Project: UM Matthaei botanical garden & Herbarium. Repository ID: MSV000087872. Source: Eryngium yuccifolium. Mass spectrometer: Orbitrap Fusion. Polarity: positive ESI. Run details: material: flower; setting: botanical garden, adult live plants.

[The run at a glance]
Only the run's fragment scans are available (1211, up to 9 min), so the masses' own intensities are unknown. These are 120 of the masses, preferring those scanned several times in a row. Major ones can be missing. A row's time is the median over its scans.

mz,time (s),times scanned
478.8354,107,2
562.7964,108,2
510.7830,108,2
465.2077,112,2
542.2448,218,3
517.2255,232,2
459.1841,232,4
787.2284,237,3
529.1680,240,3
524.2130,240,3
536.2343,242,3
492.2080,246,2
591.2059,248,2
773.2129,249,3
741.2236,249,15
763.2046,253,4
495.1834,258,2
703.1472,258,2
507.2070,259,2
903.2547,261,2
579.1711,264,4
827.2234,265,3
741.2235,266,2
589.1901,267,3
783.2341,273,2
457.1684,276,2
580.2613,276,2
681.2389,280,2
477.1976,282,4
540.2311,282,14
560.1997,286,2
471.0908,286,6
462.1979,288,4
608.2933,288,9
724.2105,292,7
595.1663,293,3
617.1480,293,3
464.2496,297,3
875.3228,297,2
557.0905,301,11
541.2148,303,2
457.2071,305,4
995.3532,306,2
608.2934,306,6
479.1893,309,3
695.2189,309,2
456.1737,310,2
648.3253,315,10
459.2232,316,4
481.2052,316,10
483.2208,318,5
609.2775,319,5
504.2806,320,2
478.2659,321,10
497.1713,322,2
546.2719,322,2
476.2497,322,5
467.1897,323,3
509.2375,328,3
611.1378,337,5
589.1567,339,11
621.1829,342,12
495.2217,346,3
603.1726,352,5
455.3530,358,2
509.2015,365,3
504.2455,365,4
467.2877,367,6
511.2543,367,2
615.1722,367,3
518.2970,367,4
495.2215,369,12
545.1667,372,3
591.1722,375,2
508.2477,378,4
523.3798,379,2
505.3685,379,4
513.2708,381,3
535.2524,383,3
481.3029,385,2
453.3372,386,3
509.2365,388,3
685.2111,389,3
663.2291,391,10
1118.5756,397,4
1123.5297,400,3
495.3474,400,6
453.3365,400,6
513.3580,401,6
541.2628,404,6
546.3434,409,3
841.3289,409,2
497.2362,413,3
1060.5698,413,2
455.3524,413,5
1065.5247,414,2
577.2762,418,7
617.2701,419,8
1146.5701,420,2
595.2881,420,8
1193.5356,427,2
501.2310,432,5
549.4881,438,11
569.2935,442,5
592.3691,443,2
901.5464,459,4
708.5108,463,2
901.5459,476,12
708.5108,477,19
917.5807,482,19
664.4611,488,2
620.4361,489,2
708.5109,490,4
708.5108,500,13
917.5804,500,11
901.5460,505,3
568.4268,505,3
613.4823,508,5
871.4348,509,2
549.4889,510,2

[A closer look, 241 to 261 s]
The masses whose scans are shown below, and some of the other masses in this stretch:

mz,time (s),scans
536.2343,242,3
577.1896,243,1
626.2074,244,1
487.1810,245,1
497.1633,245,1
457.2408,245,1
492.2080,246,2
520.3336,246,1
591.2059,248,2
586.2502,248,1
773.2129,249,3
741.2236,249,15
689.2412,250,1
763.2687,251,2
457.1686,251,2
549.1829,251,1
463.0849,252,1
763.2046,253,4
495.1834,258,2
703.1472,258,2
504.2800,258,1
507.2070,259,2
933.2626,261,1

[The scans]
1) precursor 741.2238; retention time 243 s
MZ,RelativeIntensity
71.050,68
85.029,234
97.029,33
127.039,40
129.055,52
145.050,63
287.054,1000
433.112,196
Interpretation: Likely formula C33H40O19 ([M+H]+, ion C33H41O19+). Confidence 0.99.
Fragment ions:
  71.050 C4H7O+
  85.029 C4H5O2+
  127.039 C6H7O3+
  129.055 C6H9O3+
  145.050 C6H9O4+
  287.054 C15H11O6+
  433.112 C21H21O10+
Candidates for C33H40O19 [M+H]+, with the chance of each:
  0.16 Kaempferol-3-Glucoside-2''-Rhamnoside-7-Rhamnoside, CC1OC(Oc2cc(O)c3c(=O)c(OC4OC(CO)C(O)C(O)C4OC4OC(C)C(O)C(O)C4O)c(-c4ccc(O)cc4)oc3c2)C(O)C(O)C1O
  0.10 CC1OC(Oc2cc(O)c3c(=O)c(OC4OC(C)C(O)C(O)C4OC4OC(CO)C(O)C(O)C4O)c(-c4ccc(O)cc4)oc3c2)C(O)C(O)C1O
  0.09 CC1OC(Oc2c(-c3ccc(O)cc3)oc3cc(OC4OC(CO)C(O)C(O)C4OC4OC(C)C(O)C(O)C4O)cc(O)c3c2=O)C(O)C(O)C1O
  0.08 CC1OC(Oc2cc(O)c3c(=O)c(OC4OC(C)C(OC5OC(CO)C(O)C(O)C5O)C(O)C4O)c(-c4ccc(O)cc4)oc3c2)C(O)C(O)C1O
  0.57 other

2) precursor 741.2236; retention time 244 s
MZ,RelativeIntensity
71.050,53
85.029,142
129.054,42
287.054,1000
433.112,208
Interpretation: Likely formula C33H40O19 ([M+H]+, ion C33H41O19+). Confidence 1.00.
Fragment ions:
  71.050 C4H7O+
  85.029 C4H5O2+
  129.054 C6H9O3+
  287.054 C15H11O6+
  433.112 C21H21O10+
Candidates for C33H40O19 [M+H]+, with the chance of each:
  0.16 Kaempferol-3-Glucoside-2''-Rhamnoside-7-Rhamnoside, CC1OC(Oc2cc(O)c3c(=O)c(OC4OC(CO)C(O)C(O)C4OC4OC(C)C(O)C(O)C4O)c(-c4ccc(O)cc4)oc3c2)C(O)C(O)C1O
  0.10 CC1OC(Oc2cc(O)c3c(=O)c(OC4OC(C)C(O)C(O)C4OC4OC(CO)C(O)C(O)C4O)c(-c4ccc(O)cc4)oc3c2)C(O)C(O)C1O
  0.09 CC1OC(Oc2c(-c3ccc(O)cc3)oc3cc(OC4OC(CO)C(O)C(O)C4OC4OC(C)C(O)C(O)C4O)cc(O)c3c2=O)C(O)C(O)C1O
  0.08 CC1OC(Oc2cc(O)c3c(=O)c(OC4OC(C)C(OC5OC(CO)C(O)C(O)C5O)C(O)C4O)c(-c4ccc(O)cc4)oc3c2)C(O)C(O)C1O
  0.57 other

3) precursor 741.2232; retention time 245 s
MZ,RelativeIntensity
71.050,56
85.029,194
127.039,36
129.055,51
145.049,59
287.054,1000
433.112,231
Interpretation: Likely formula C33H40O19 ([M+H]+, ion C33H41O19+). Confidence 1.00.
Fragment ions:
  71.050 C4H7O+
  85.029 C4H5O2+
  129.055 C6H9O3+
  145.049 C6H9O4+
  287.054 C15H11O6+
  433.112 C21H21O10+
Candidates for C33H40O19 [M+H]+, with the chance of each:
  0.16 Kaempferol-3-Glucoside-2''-Rhamnoside-7-Rhamnoside, CC1OC(Oc2cc(O)c3c(=O)c(OC4OC(CO)C(O)C(O)C4OC4OC(C)C(O)C(O)C4O)c(-c4ccc(O)cc4)oc3c2)C(O)C(O)C1O
  0.10 CC1OC(Oc2cc(O)c3c(=O)c(OC4OC(C)C(O)C(O)C4OC4OC(CO)C(O)C(O)C4O)c(-c4ccc(O)cc4)oc3c2)C(O)C(O)C1O
  0.09 CC1OC(Oc2c(-c3ccc(O)cc3)oc3cc(OC4OC(CO)C(O)C(O)C4OC4OC(C)C(O)C(O)C4O)cc(O)c3c2=O)C(O)C(O)C1O
  0.08 CC1OC(Oc2cc(O)c3c(=O)c(OC4OC(C)C(OC5OC(CO)C(O)C(O)C5O)C(O)C4O)c(-c4ccc(O)cc4)oc3c2)C(O)C(O)C1O
  0.57 other

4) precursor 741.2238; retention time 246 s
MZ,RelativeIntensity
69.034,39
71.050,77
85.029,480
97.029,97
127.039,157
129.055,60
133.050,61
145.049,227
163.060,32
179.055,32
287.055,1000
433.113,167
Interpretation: Formula C33H40O19, ion [M+H]+. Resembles Grosvenorine (O1C(C)C(O)C(O)C(O)C1Oc1c(-c2ccc(O)cc2)oc2cc(OC3OC(C)C(O)C(O)C3OC3OC(CO)C(O)C(O)C3O)cc(O)c2c1=O) but not peak for peak; possibly an isomer.
Fragment ions:
  71.050 C4H7O+
  85.029 C4H5O2+
  127.039 C6H7O3+
  129.055 C6H9O3+
  145.049 C6H9O4+
  287.055 C15H11O6+
  433.113 C21H21O10+

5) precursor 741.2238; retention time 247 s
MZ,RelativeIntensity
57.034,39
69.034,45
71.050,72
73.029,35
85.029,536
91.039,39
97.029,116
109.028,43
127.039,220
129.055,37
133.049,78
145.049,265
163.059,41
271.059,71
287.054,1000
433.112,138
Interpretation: Tentative: Grosvenorine (C33H40O19, [M+H]+), CC1OC(Oc2c(-c3ccc(O)cc3)oc3cc(OC4OC(C)C(O)C(O)C4OC4OC(CO)C(O)C(O)C4O)cc(O)c3c2=O)C(O)C(O)C1O, or a close isomer. Could also be Clitorin (CC1OC(OCC2OC(Oc3c(-c4ccc(O)cc4)oc4cc(O)cc(O)c4c3=O)C(OC3OC(C)C(O)C(O)C3O)C(O)C2O)C(O)C(O)C1O).
Fragment ions:
  57.034 C3H5O+
  71.050 C4H7O+
  85.029 C4H5O2+
  127.039 C6H7O3+
  129.055 C6H9O3+
  145.049 C6H9O4+
  287.054 C15H11O6+
  433.112 C21H21O10+

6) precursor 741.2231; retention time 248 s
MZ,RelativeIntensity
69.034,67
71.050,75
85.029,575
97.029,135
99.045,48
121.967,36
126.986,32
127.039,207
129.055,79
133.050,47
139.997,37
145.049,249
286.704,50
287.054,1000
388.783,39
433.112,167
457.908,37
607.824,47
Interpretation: Likely formula C33H40O19 ([M+H]+, ion C33H41O19+). Confidence 0.96.
Fragment ions:
  69.034 C4H5O+
  71.050 C4H7O+
  85.029 C4H5O2+
  97.029 C5H5O2+
  99.045 C5H7O2+
  127.039 C6H7O3+
  129.055 C6H9O3+
  133.050 C5H9O4+
  145.049 C6H9O4+
  287.054 C15H11O6+
  433.112 C21H21O10+
Candidates for C33H40O19 [M+H]+, with the chance of each:
  0.25 Kaempferol-3-Glucoside-2''-Rhamnoside-7-Rhamnoside, CC1OC(Oc2cc(O)c3c(=O)c(OC4OC(CO)C(O)C(O)C4OC4OC(C)C(O)C(O)C4O)c(-c4ccc(O)cc4)oc3c2)C(O)C(O)C1O
  0.13 CC1OC(Oc2c(-c3ccc(O)cc3)oc3cc(OC4OC(CO)C(O)C(O)C4OC4OC(C)C(O)C(O)C4O)cc(O)c3c2=O)C(O)C(O)C1O
  0.10 CC1OC(Oc2cc(O)c3c(=O)c(OC4OC(C)C(O)C(O)C4OC4OC(CO)C(O)C(O)C4O)c(-c4ccc(O)cc4)oc3c2)C(O)C(O)C1O
  0.07 CC1OC(Oc2cc(O)c3c(=O)c(OC4OC(C)C(OC5OC(CO)C(O)C(O)C5O)C(O)C4O)c(-c4ccc(O)cc4)oc3c2)C(O)C(O)C1O
  0.06 Grosvenorine, CC1OC(Oc2c(-c3ccc(O)cc3)oc3cc(OC4OC(C)C(O)C(O)C4OC4OC(CO)C(O)C(O)C4O)cc(O)c3c2=O)C(O)C(O)C1O
  0.39 other

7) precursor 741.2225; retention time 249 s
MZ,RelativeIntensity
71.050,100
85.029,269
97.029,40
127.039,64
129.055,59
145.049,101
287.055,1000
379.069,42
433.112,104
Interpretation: Likely formula C33H40O19 ([M+H]+, ion C33H41O19+). Confidence 0.97. Likely class: Flavonoids.
Fragment ions:
  71.050 C4H7O+
  85.029 C4H5O2+
  127.039 C6H7O3+
  129.055 C6H9O3+
  145.049 C6H9O4+
  287.055 C15H11O6+
  433.112 C21H21O10+
Candidates for C33H40O19 [M+H]+, with the chance of each:
  0.16 Kaempferol-3-Glucoside-2''-Rhamnoside-7-Rhamnoside, CC1OC(Oc2cc(O)c3c(=O)c(OC4OC(CO)C(O)C(O)C4OC4OC(C)C(O)C(O)C4O)c(-c4ccc(O)cc4)oc3c2)C(O)C(O)C1O
  0.10 CC1OC(Oc2cc(O)c3c(=O)c(OC4OC(C)C(O)C(O)C4OC4OC(CO)C(O)C(O)C4O)c(-c4ccc(O)cc4)oc3c2)C(O)C(O)C1O
  0.09 CC1OC(Oc2c(-c3ccc(O)cc3)oc3cc(OC4OC(CO)C(O)C(O)C4OC4OC(C)C(O)C(O)C4O)cc(O)c3c2=O)C(O)C(O)C1O
  0.08 CC1OC(Oc2cc(O)c3c(=O)c(OC4OC(C)C(OC5OC(CO)C(O)C(O)C5O)C(O)C4O)c(-c4ccc(O)cc4)oc3c2)C(O)C(O)C1O
  0.57 other

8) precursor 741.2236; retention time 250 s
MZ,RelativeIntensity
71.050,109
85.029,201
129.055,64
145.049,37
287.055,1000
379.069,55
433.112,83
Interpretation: Likely formula C33H40O19 ([M+H]+, ion C33H41O19+). Confidence 0.99.
Fragment ions:
  71.050 C4H7O+
  85.029 C4H5O2+
  129.055 C6H9O3+
  287.055 C15H11O6+
  433.112 C21H21O10+
Candidates for C33H40O19 [M+H]+, with the chance of each:
  0.16 Kaempferol-3-Glucoside-2''-Rhamnoside-7-Rhamnoside, CC1OC(Oc2cc(O)c3c(=O)c(OC4OC(CO)C(O)C(O)C4OC4OC(C)C(O)C(O)C4O)c(-c4ccc(O)cc4)oc3c2)C(O)C(O)C1O
  0.10 CC1OC(Oc2cc(O)c3c(=O)c(OC4OC(C)C(O)C(O)C4OC4OC(CO)C(O)C(O)C4O)c(-c4ccc(O)cc4)oc3c2)C(O)C(O)C1O
  0.09 CC1OC(Oc2c(-c3ccc(O)cc3)oc3cc(OC4OC(CO)C(O)C(O)C4OC4OC(C)C(O)C(O)C4O)cc(O)c3c2=O)C(O)C(O)C1O
  0.08 CC1OC(Oc2cc(O)c3c(=O)c(OC4OC(C)C(OC5OC(CO)C(O)C(O)C5O)C(O)C4O)c(-c4ccc(O)cc4)oc3c2)C(O)C(O)C1O
  0.57 other

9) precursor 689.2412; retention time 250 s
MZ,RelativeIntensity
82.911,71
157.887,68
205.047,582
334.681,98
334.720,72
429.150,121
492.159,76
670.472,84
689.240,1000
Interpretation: Likely formula C32H42O15 ([M+Na]+, ion C32H42NaO15+). This scan alone may not settle the call. Confidence 0.76.
Fragment ions:
  205.047 C9H10NaO4+
  429.150 C21H26NaO8+
  492.159 C22H29NaO11+•
  689.240 precursor

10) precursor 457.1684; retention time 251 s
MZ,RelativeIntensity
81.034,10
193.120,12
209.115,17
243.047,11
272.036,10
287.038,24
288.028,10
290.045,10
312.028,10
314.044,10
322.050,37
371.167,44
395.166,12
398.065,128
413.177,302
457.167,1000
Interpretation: Likely formula C19H30O11 ([M+Na]+, ion C19H30NaO11+). Confidence 0.85.
Fragment ions:
  193.120 C10H18NaO2+
  209.115 C10H18NaO3+
  287.038 C9H12NaO9+
  371.167 C16H28NaO8+ (loss of C3H2O3)
  413.177 C18H30NaO9+ (loss of CO2)
  457.167 precursor

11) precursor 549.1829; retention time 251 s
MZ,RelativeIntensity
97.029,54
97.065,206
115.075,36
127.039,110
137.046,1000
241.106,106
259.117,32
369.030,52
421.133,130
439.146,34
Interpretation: Best ion formula, uncertain: C23H33O15+. This scan alone may not settle the call.

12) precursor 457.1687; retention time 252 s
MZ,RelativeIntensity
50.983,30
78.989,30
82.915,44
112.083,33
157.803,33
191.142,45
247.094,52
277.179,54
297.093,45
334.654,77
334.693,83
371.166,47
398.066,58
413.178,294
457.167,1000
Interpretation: The ion is C19H30NaO11+. This scan alone may not settle the call.

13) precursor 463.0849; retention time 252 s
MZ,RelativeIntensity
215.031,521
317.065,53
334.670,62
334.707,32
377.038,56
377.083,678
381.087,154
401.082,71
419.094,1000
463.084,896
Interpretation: Likely formula C19H20O12 ([M+Na]+, ion C19H20NaO12+). Confidence 0.83.
Fragment ions:
  215.031 C10H8NaO4+
  377.083 C16H18NaO9+ (loss of C3H2O3)
  419.094 C18H20NaO10+ (loss of CO2)
  463.084 precursor

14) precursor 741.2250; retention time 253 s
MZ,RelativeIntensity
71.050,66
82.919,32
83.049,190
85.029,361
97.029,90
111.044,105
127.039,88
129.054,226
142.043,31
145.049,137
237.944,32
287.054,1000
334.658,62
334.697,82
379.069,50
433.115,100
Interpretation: Likely formula C33H40O19 ([M+H]+, ion C33H41O19+). Confidence 0.94.
Fragment ions:
  71.050 C4H7O+
  83.049 C5H7O+
  85.029 C4H5O2+
  97.029 C5H5O2+
  111.044 C6H7O2+
  127.039 C6H7O3+
  129.054 C6H9O3+
  145.049 C6H9O4+
  287.054 C15H11O6+
  433.115 C21H21O10+
Candidates for C33H40O19 [M+H]+, with the chance of each:
  0.16 Kaempferol-3-Glucoside-2''-Rhamnoside-7-Rhamnoside, CC1OC(Oc2cc(O)c3c(=O)c(OC4OC(CO)C(O)C(O)C4OC4OC(C)C(O)C(O)C4O)c(-c4ccc(O)cc4)oc3c2)C(O)C(O)C1O
  0.10 CC1OC(Oc2cc(O)c3c(=O)c(OC4OC(C)C(O)C(O)C4OC4OC(CO)C(O)C(O)C4O)c(-c4ccc(O)cc4)oc3c2)C(O)C(O)C1O
  0.09 CC1OC(Oc2c(-c3ccc(O)cc3)oc3cc(OC4OC(CO)C(O)C(O)C4OC4OC(C)C(O)C(O)C4O)cc(O)c3c2=O)C(O)C(O)C1O
  0.08 CC1OC(Oc2cc(O)c3c(=O)c(OC4OC(C)C(OC5OC(CO)C(O)C(O)C5O)C(O)C4O)c(-c4ccc(O)cc4)oc3c2)C(O)C(O)C1O
  0.57 other

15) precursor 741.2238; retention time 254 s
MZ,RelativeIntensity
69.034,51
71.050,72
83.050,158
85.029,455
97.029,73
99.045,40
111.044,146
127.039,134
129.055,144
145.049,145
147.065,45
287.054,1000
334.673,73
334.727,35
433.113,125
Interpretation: Likely formula C33H40O19 ([M+H]+, ion C33H41O19+). Confidence 0.95.
Fragment ions:
  69.034 C4H5O+
  71.050 C4H7O+
  83.050 C5H7O+
  85.029 C4H5O2+
  97.029 C5H5O2+
  111.044 C6H7O2+
  127.039 C6H7O3+
  129.055 C6H9O3+
  145.049 C6H9O4+
  147.065 C6H11O4+
  287.054 C15H11O6+
  433.113 C21H21O10+
Candidates for C33H40O19 [M+H]+, with the chance of each:
  0.16 Kaempferol-3-Glucoside-2''-Rhamnoside-7-Rhamnoside, CC1OC(Oc2cc(O)c3c(=O)c(OC4OC(CO)C(O)C(O)C4OC4OC(C)C(O)C(O)C4O)c(-c4ccc(O)cc4)oc3c2)C(O)C(O)C1O
  0.10 CC1OC(Oc2cc(O)c3c(=O)c(OC4OC(C)C(O)C(O)C4OC4OC(CO)C(O)C(O)C4O)c(-c4ccc(O)cc4)oc3c2)C(O)C(O)C1O
  0.09 CC1OC(Oc2c(-c3ccc(O)cc3)oc3cc(OC4OC(CO)C(O)C(O)C4OC4OC(C)C(O)C(O)C4O)cc(O)c3c2=O)C(O)C(O)C1O
  0.08 CC1OC(Oc2cc(O)c3c(=O)c(OC4OC(C)C(OC5OC(CO)C(O)C(O)C5O)C(O)C4O)c(-c4ccc(O)cc4)oc3c2)C(O)C(O)C1O
  0.57 other

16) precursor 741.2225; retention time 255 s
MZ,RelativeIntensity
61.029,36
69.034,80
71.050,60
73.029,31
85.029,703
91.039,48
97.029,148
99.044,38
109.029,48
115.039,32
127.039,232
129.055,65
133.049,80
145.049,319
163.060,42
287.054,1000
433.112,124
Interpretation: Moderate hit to Grosvenorine, C1(CO)OC(OC2C(Oc3cc(O)c4c(=O)c(OC5OC(C)C(O)C(O)C5O)c(-c5ccc(O)cc5)oc4c3)OC(C)C(O)C2O)C(O)C(O)C1O; C33H40O19 as [M+H]+. The formula is firmer than the structure.
Fragment ions:
  71.050 C4H7O+
  85.029 C4H5O2+
  127.039 C6H7O3+
  129.055 C6H9O3+
  145.049 C6H9O4+
  287.054 C15H11O6+
  433.112 C21H21O10+

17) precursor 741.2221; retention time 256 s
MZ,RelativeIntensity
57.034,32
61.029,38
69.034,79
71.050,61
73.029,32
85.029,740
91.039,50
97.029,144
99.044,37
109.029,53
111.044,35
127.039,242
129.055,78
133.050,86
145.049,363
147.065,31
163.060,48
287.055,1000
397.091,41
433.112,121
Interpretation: Tentative: Grosvenorine (C33H40O19, [M+H]+), CC1OC(Oc2c(-c3ccc(O)cc3)oc3cc(OC4OC(C)C(O)C(O)C4OC4OC(CO)C(O)C(O)C4O)cc(O)c3c2=O)C(O)C(O)C1O, or a close isomer.
Fragment ions:
  57.034 C3H5O+
  71.050 C4H7O+
  85.029 C4H5O2+
  111.044 C6H7O2+
  127.039 C6H7O3+
  129.055 C6H9O3+
  145.049 C6H9O4+
  147.065 C6H11O4+
  287.055 C15H11O6+
  433.112 C21H21O10+

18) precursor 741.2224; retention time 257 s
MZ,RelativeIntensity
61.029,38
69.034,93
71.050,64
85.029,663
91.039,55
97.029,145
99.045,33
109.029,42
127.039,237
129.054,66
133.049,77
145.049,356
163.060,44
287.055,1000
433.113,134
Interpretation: [M+H]+ of C33H40O19. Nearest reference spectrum Grosvenorine, C1(OC2C(Oc3cc(O)c4c(=O)c(OC5OC(C)C(O)C(O)C5O)c(-c5ccc(O)cc5)oc4c3)OC(C)C(O)C2O)OC(CO)C(O)C(O)C1O; the fit is partial, so an isomer is as likely.
Fragment ions:
  71.050 C4H7O+
  85.029 C4H5O2+
  127.039 C6H7O3+
  129.054 C6H9O3+
  145.049 C6H9O4+
  287.055 C15H11O6+
  433.113 C21H21O10+

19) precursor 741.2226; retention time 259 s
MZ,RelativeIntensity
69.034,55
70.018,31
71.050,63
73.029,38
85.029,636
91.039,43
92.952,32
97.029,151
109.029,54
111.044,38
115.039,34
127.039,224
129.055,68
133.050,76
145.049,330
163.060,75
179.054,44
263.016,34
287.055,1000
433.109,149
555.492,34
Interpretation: [M+H]+ of C33H40O19. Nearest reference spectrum Grosvenorine, C1(O)C(C)OC(Oc2c(-c3ccc(O)cc3)oc3cc(OC4OC(C)C(O)C(O)C4OC4OC(CO)C(O)C(O)C4O)cc(O)c3c2=O)C(O)C1O; the fit is partial, so an isomer is as likely.
Fragment ions:
  71.050 C4H7O+
  85.029 C4H5O2+
  111.044 C6H7O2+
  127.039 C6H7O3+
  129.055 C6H9O3+
  145.049 C6H9O4+
  287.055 C15H11O6+

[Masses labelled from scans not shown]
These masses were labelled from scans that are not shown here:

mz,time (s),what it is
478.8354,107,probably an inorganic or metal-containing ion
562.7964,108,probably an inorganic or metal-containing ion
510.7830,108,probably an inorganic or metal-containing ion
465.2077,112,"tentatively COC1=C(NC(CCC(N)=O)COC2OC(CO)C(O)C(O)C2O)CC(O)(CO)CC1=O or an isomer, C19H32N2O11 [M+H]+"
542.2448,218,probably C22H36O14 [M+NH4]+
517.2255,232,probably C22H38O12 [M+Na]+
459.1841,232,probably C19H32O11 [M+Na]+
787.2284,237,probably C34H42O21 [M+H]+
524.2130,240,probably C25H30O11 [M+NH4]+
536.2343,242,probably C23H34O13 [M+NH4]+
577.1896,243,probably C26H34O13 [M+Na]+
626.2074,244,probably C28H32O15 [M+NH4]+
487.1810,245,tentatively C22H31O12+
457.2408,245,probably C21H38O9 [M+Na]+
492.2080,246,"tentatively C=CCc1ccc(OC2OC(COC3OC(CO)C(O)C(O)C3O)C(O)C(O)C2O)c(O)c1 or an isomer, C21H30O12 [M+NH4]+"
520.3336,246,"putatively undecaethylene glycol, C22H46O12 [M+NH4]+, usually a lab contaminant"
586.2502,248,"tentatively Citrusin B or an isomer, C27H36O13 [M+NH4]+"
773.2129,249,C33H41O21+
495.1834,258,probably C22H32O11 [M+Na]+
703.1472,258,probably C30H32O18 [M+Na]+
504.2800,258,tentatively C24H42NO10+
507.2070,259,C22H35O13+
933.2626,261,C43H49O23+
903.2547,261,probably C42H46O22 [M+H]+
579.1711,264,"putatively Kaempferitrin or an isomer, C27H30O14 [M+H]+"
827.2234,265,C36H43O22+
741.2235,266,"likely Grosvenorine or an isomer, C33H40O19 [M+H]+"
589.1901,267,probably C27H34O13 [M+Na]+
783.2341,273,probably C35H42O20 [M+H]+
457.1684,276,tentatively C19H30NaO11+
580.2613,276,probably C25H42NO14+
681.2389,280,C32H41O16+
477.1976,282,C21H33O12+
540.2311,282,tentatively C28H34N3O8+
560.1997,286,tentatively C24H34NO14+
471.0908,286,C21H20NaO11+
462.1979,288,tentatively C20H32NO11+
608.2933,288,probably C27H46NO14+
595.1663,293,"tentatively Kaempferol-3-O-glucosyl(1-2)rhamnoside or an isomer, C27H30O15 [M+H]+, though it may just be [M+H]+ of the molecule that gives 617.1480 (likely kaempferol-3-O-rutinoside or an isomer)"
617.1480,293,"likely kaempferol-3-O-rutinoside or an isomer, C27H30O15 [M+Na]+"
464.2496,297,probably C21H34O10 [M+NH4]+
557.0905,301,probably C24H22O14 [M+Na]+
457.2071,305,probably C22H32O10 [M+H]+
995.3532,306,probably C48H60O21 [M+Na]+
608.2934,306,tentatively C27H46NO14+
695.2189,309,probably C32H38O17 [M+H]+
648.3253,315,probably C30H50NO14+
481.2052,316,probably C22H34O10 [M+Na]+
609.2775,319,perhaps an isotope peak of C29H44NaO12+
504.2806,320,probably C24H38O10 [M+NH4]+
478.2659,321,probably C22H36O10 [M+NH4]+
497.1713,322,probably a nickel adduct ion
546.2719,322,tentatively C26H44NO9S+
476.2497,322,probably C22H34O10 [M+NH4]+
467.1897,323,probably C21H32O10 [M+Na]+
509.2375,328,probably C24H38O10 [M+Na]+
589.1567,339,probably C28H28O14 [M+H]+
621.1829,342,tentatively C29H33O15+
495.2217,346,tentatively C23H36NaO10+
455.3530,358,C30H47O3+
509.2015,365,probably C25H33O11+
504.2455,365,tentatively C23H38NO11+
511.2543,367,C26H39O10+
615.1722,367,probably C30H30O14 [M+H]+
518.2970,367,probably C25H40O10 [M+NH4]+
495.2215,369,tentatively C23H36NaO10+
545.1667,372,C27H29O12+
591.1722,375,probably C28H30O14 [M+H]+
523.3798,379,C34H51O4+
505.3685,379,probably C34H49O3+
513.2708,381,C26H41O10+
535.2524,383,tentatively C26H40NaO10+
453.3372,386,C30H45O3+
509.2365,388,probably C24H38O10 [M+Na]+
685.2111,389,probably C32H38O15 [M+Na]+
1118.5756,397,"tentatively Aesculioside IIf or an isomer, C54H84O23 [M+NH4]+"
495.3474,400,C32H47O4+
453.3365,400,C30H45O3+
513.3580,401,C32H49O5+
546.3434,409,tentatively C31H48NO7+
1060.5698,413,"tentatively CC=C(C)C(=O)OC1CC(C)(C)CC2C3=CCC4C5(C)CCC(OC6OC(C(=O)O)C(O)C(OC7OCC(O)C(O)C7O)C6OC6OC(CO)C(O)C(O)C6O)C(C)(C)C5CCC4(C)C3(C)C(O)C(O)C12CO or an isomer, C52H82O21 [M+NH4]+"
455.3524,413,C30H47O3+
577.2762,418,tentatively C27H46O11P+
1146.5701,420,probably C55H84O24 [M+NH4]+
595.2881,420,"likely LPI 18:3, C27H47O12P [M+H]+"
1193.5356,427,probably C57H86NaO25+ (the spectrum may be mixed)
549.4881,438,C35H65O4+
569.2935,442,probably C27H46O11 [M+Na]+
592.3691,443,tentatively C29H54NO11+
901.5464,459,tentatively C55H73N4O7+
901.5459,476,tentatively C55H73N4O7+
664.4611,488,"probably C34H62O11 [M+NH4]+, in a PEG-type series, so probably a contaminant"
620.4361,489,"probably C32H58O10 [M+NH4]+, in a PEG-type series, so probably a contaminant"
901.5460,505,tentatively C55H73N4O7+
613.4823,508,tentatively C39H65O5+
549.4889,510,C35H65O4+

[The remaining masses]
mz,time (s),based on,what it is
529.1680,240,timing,probably [M+Na]+ of the molecule that gives 524.2130 (C25H30O11)
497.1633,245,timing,probably [M+Na]+ of the molecule that gives 492.2080 (C21H30O12)
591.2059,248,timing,probably [M+Na]+ of the molecule that gives 586.2502 (tentatively Citrusin B or an isomer)
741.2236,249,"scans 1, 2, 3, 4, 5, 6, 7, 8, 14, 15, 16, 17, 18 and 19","tentatively Grosvenorine or an isomer, C33H40O19 [M+H]+"
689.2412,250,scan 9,probably C32H42O15 [M+Na]+
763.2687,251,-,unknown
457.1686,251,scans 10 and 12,probably C19H30O11 [M+Na]+
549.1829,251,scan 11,tentatively C23H33O15+
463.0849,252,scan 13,probably C19H20O12 [M+Na]+
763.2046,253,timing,probably [M+Na]+ of the molecule that gives 741.2236 (tentatively Grosvenorine or an isomer)
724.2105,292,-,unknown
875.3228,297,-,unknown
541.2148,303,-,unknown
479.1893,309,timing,probably [M+Na]+ of the molecule that gives 457.2071 (C22H32O10)
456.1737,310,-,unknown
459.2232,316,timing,probably [M+H]+ of the molecule that gives 481.2052 (C22H34O10)
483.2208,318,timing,probably [M+Na]+ of the molecule that gives 478.2659 (C22H36O10)
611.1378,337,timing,probably [M+Na]+ of the molecule that gives 589.1567 (C28H28O14)
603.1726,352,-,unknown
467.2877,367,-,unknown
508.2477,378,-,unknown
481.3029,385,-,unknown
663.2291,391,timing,probably [M+H]+ of the molecule that gives 685.2111 (C32H38O15)
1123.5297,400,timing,probably [M+Na]+ of the molecule that gives 1118.5756 (tentatively Aesculioside IIf or an isomer)
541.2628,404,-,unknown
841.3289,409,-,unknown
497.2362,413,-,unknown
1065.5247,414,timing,probably [M+Na]+ of the molecule that gives 1060.5698 (C52H82O21)
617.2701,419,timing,probably [M+Na]+ of the molecule that gives 595.2881 (likely LPI 18:3)
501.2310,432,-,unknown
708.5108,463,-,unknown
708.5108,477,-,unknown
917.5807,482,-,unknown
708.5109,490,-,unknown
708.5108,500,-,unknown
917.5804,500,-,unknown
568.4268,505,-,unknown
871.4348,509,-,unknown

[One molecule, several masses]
- At 240 s, 2 masses probably come from one molecule, C25H30O11: 524.2130 [M+NH4]+ and 529.1680 [M+Na]+.
- At 246 s, 2 masses probably come from one molecule, tentatively C=CCc1ccc(OC2OC(COC3OC(CO)C(O)C(O)C3O)C(O)C(O)C2O)c(O)c1 or an isomer (C21H30O12): 492.2080 [M+NH4]+ and 497.1633 [M+Na]+.
- At 248 s, 2 masses probably come from one molecule, tentatively Citrusin B or an isomer (C27H36O13): 586.2502 [M+NH4]+ and 591.2059 [M+Na]+.
- At 249 s, 2 masses probably come from one molecule, tentatively Grosvenorine or an isomer (C33H40O19): 741.2236 [M+H]+ and 763.2046 [M+Na]+.
- At 305 s, 2 masses probably come from one molecule, C22H32O10: 457.2071 [M+H]+ and 479.1893 [M+Na]+.
- At 316 s, 2 masses probably come from one molecule, C22H34O10: 481.2052 [M+Na]+ and 459.2232 [M+H]+.
- At 321 s, 2 masses probably come from one molecule, C22H36O10: 478.2659 [M+NH4]+ and 483.2208 [M+Na]+.
- At 339 s, 2 masses probably come from one molecule, C28H28O14: 589.1567 [M+H]+ and 611.1378 [M+Na]+.
- At 389 s, 2 masses probably come from one molecule, C32H38O15: 685.2111 [M+Na]+ and 663.2291 [M+H]+.
- At 397 s, 2 masses probably come from one molecule, tentatively Aesculioside IIf or an isomer (C54H84O23): 1118.5756 [M+NH4]+ and 1123.5297 [M+Na]+.
- At 413 s, 2 masses probably come from one molecule, tentatively CC=C(C)C(=O)OC1CC(C)(C)CC2C3=CCC4C5(C)CCC(OC6OC(C(=O)O)C(O)C(OC7OCC(O)C(O)C7O)C6OC6OC(CO)C(O)C(O)C6O)C(C)(C)C5CCC4(C)C3(C)C(O)C(O)C12CO or an isomer (C52H82O21): 1060.5698 [M+NH4]+ and 1065.5247 [M+Na]+.
- At 420 s, 2 masses probably come from one molecule, likely LPI 18:3 (C27H47O12P): 595.2881 [M+H]+ and 617.2701 [M+Na]+.